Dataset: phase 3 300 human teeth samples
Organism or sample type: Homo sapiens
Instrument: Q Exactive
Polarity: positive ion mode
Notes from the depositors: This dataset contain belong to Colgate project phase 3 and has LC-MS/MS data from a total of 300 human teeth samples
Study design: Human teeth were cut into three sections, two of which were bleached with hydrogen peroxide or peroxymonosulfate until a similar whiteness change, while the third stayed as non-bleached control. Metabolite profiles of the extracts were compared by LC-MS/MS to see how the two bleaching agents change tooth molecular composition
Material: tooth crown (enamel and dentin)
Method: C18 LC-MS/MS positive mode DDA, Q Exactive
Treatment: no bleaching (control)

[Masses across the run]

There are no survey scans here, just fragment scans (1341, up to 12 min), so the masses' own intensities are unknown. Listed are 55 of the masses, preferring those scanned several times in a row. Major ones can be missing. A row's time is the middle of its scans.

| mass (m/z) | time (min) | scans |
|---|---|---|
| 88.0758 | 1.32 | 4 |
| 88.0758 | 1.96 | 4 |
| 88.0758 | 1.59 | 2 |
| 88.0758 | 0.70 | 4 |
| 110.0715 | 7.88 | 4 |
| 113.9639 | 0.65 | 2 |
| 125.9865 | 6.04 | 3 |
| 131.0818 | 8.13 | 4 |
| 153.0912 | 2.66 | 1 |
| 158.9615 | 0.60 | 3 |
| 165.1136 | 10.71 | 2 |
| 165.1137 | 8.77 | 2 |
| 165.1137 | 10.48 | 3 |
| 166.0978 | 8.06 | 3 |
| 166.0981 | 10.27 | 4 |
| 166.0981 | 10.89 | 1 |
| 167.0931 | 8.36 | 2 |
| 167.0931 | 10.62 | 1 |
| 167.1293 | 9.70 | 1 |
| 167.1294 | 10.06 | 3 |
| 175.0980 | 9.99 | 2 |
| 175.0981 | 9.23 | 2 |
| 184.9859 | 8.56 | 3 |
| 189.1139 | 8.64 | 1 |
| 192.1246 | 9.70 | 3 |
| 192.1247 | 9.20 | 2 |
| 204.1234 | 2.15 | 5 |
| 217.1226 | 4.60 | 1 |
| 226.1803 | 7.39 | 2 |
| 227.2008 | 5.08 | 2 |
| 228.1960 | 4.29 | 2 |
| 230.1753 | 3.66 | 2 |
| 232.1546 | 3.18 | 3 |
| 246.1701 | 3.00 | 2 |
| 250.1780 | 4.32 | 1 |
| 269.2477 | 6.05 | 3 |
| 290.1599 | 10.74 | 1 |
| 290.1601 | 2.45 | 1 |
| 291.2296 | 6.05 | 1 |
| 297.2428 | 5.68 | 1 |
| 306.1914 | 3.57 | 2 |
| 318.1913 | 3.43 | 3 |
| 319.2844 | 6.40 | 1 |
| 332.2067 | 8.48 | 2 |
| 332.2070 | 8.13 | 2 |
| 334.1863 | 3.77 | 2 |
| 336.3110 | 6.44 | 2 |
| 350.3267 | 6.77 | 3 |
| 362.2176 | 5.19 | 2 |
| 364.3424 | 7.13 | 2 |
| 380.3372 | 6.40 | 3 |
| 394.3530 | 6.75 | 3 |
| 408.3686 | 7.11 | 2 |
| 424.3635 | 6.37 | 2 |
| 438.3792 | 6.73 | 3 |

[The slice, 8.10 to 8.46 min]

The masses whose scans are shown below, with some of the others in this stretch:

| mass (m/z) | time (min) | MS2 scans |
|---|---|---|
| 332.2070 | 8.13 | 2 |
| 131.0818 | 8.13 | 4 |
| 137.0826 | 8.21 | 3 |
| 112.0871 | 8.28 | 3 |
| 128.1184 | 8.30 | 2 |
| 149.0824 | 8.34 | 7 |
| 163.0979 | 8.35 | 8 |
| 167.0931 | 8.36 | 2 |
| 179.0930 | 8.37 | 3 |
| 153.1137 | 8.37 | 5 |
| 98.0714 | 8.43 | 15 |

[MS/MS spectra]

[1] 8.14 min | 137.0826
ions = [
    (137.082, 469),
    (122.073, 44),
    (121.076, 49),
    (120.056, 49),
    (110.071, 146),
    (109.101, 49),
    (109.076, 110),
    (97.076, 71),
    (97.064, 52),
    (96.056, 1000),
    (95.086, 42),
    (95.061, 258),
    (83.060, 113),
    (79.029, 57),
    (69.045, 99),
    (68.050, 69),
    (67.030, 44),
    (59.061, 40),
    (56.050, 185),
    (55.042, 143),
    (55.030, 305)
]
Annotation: Ion formula C6H9N4+; adduct and structure open. (p = 0.99).
Peaks: 137.082 = C6H9N4+ precursor; 120.056 = C6H6N3+ (NH3 lost); 110.071 = C5H8N3+ (HCN lost); 97.076 = C5H9N2+ (CN2 lost); 96.056 = C4H6N3+ (C2H3N lost); 95.061 = C5H7N2+ (CH2N2 lost); 83.060 = C4H7N2+ (C2H2N2 lost); 79.029 = C4H3N2+ (C2H6N2 lost); 69.045 = C3H5N2+ (C3H4N2 lost); 68.050 = C4H6N+ (C2H3N3 lost); 67.030 = C3H3N2+ (C3H6N2 lost); 59.061 = C2H7N2+ (C4H2N2 lost); 56.050 = C3H6N+ (C3H3N3 lost); 55.030 = C2H3N2+ (C4H6N2 lost)

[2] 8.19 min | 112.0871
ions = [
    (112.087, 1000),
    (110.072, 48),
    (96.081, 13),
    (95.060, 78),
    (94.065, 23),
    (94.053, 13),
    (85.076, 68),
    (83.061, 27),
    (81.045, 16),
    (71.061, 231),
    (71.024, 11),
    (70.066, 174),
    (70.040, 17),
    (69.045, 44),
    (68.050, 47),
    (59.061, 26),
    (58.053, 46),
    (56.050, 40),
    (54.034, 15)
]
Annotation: Ion formula C5H10N3+; adduct and structure open. (p = 1.00).
Peaks: 112.087 = C5H10N3+ precursor; 95.060 = C5H7N2+ (NH3 lost); 85.076 = C4H9N2+ (HCN lost); 83.061 = C4H7N2+ (CH3N lost); 81.045 = C4H5N2+ (CH5N lost); 71.061 = C3H7N2+ (C2H3N lost); 70.066 = C4H8N+ (CH2N2 lost); 69.045 = C3H5N2+ (C2H5N lost); 68.050 = C4H6N+ (CH4N2 lost); 59.061 = C2H7N2+ (C3H3N lost); 56.050 = C3H6N+ (C2H4N2 lost); 54.034 = C3H4N+ (C2H6N2 lost)

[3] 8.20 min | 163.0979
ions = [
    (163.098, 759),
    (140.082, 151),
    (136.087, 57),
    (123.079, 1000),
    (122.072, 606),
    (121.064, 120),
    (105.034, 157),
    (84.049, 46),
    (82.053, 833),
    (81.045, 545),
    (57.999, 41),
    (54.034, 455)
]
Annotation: Ion formula C8H11N4+; adduct and structure open. (p = 1.00).
Peaks: 163.098 = C8H11N4+ precursor; 136.087 = C7H10N3+ (HCN lost); 123.079 = C6H9N3+•; 122.072 = C6H8N3+ (C2H3N lost); 121.064 = C6H7N3+•; 81.045 = C4H5N2+ (C4H6N2 lost); 54.034 = C3H4N+

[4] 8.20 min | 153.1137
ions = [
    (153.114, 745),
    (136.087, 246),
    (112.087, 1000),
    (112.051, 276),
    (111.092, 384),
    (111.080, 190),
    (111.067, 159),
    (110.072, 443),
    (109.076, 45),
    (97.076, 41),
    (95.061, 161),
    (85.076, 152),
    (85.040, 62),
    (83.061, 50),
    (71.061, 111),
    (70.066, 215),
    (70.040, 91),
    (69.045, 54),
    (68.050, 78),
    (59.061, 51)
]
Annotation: Ion formula C7H13N4+; adduct and structure open. (p = 0.98).
Peaks: 153.114 = C7H13N4+ precursor; 136.087 = C7H10N3+ (NH3 lost); 112.087 = C5H10N3+ (C2H3N lost); 111.092 = C6H11N2+ (CH2N2 lost); 111.067 = C4H7N4+ (C3H6 lost); 110.072 = C5H8N3+ (C2H5N lost); 109.076 = C6H9N2+ (CH4N2 lost); 97.076 = C5H9N2+ (C2H4N2 lost); 95.061 = C5H7N2+ (C2H6N2 lost); 85.076 = C4H9N2+ (C3H4N2 lost); 83.061 = C4H7N2+ (C3H6N2 lost); 71.061 = C3H7N2+ (C4H6N2 lost); 70.066 = C4H8N+ (C3H5N3 lost); 69.045 = C3H5N2+ (C4H8N2 lost); 68.050 = C4H6N+ (C3H7N3 lost); 59.061 = C2H7N2+ (C5H6N2 lost)

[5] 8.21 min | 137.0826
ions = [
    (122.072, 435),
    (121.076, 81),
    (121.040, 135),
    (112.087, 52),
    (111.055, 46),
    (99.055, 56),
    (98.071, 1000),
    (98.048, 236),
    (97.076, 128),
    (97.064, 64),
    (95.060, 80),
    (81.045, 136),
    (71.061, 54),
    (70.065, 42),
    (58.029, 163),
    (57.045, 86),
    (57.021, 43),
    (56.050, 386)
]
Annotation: Ion formula C6H9N4+; adduct and structure open. (p = 0.99).
Peaks: 98.071 = C4H8N3+ (C2HN lost); 97.076 = C5H9N2+ (CN2 lost); 95.060 = C5H7N2+ (CH2N2 lost); 81.045 = C4H5N2+ (C2H4N2 lost); 71.061 = C3H7N2+ (C3H2N2 lost); 70.065 = C4H8N+ (C2HN3 lost); 57.045 = C2H5N2+ (C4H4N2 lost); 56.050 = C3H6N+ (C3H3N3 lost)

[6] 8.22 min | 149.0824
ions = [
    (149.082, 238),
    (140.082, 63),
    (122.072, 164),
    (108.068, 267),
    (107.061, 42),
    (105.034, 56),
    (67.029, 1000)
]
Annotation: Ion formula C7H9N4+; adduct and structure open. (p = 1.00).
Peaks: 149.082 = C7H9N4+ precursor; 122.072 = C6H8N3+ (HCN lost); 108.068 = C6H8N2+•; 107.061 = C6H7N2+ (CH2N2 lost); 67.029 = C3H3N2+ (C4H6N2 lost)

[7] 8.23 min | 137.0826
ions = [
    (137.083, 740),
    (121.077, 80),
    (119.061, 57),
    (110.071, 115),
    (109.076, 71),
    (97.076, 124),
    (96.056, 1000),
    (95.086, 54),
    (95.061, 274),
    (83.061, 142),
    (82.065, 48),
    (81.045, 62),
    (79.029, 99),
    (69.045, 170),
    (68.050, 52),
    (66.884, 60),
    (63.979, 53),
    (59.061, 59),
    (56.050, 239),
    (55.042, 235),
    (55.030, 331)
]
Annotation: Ion formula C6H9N4+; adduct and structure open. (p = 0.99).
Peaks: 137.083 = C6H9N4+ precursor; 110.071 = C5H8N3+ (HCN lost); 97.076 = C5H9N2+ (CN2 lost); 96.056 = C4H6N3+ (C2H3N lost); 95.061 = C5H7N2+ (CH2N2 lost); 83.061 = C4H7N2+ (C2H2N2 lost); 82.065 = C5H8N+ (CHN3 lost); 81.045 = C4H5N2+ (C2H4N2 lost); 79.029 = C4H3N2+ (C2H6N2 lost); 69.045 = C3H5N2+ (C3H4N2 lost); 68.050 = C4H6N+ (C2H3N3 lost); 59.061 = C2H7N2+ (C4H2N2 lost); 56.050 = C3H6N+ (C3H3N3 lost); 55.030 = C2H3N2+ (C4H6N2 lost)

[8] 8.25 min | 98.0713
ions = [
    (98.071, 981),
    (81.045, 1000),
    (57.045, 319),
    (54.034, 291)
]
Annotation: Ion formula C4H8N3+; adduct and structure open. (p = 1.00).
Peaks: 98.071 = C4H8N3+ precursor; 81.045 = C4H5N2+ (NH3 lost); 57.045 = C2H5N2+ (C2H3N lost); 54.034 = C3H4N+ (CH4N2 lost)

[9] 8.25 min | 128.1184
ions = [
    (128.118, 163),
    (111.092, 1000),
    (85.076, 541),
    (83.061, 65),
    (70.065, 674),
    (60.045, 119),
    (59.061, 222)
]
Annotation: Ion formula C6H14N3+; adduct and structure open. (p = 1.00).
Chance of each structure for C6H13N3 [M+H]+: 2-(2-methyl-4,5-dihydroimidazol-1-yl)ethanamine, CC1=NCCN1CCN, p=10%; not listed, p=90%
Peaks: 128.118 = C6H14N3+ precursor; 111.092 = C6H11N2+ (NH3 lost); 85.076 = C4H9N2+ (C2H5N lost); 83.061 = C4H7N2+ (C2H7N lost); 70.065 = C4H8N+ (C2H6N2 lost); 59.061 = C2H7N2+ (C4H7N lost)

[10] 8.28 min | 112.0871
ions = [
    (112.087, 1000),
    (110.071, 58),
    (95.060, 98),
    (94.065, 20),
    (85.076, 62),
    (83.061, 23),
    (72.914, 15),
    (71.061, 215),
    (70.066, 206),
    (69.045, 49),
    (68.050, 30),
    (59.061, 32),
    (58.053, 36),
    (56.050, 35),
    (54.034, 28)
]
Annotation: Ion formula C5H10N3+; adduct and structure open. (p = 1.00).
Peaks: 112.087 = C5H10N3+ precursor; 95.060 = C5H7N2+ (NH3 lost); 85.076 = C4H9N2+ (HCN lost); 83.061 = C4H7N2+ (CH3N lost); 71.061 = C3H7N2+ (C2H3N lost); 70.066 = C4H8N+ (CH2N2 lost); 69.045 = C3H5N2+ (C2H5N lost); 68.050 = C4H6N+ (CH4N2 lost); 59.061 = C2H7N2+ (C3H3N lost); 56.050 = C3H6N+ (C2H4N2 lost); 54.034 = C3H4N+ (C2H6N2 lost)

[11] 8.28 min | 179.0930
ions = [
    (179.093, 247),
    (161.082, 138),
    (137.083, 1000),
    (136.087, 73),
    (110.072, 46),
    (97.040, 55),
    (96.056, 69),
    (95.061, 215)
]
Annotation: C8H11N4O+; most likely C8H10N4O as [M+H]+. No structure assigned. (p = 0.83).
Chance of each structure for C8H10N4O [M+H]+: N-[(Z)-1-pyrazin-2-ylethylideneamino]acetamide, CC(=O)NN=C(C)c1cnccn1, p=11%; not listed, p=89%
Peaks: 179.093 = C8H11N4O+ precursor; 161.082 = C8H9N4+ (H2O lost); 137.083 = C6H9N4+ (C2H2O lost); 136.087 = C7H10N3+ (HNCO lost); 110.072 = C5H8N3+ (C3H3NO lost); 97.040 = C4H5N2O+ (C4H6N2 lost); 96.056 = C4H6N3+ (C4H5NO lost); 95.061 = C5H7N2+ (C3H4N2O lost)

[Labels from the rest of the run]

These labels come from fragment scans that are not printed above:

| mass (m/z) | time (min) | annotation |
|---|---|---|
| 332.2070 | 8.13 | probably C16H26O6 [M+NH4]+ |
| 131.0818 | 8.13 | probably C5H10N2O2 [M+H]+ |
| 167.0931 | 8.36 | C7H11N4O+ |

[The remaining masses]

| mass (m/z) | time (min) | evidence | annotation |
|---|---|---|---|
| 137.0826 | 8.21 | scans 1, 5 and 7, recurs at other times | C6H9N4+ (perhaps background, or a peak's tail) |
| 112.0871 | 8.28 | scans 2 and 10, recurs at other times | C5H10N3+ (perhaps background, or a peak's tail) |
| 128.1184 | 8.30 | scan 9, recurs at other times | C6H14N3+ (perhaps background, or a peak's tail) |
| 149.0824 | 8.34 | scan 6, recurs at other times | C7H9N4+ (perhaps background, or a peak's tail) |
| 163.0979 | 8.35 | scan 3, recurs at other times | C8H11N4+ (perhaps background, or a peak's tail) |
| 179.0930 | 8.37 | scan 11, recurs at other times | probably C8H10N4O [M+H]+ (perhaps background, or a peak's tail) |
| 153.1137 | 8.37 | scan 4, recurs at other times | C7H13N4+ (perhaps background, or a peak's tail) |
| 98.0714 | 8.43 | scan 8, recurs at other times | C4H8N3+ (perhaps background, or a peak's tail) |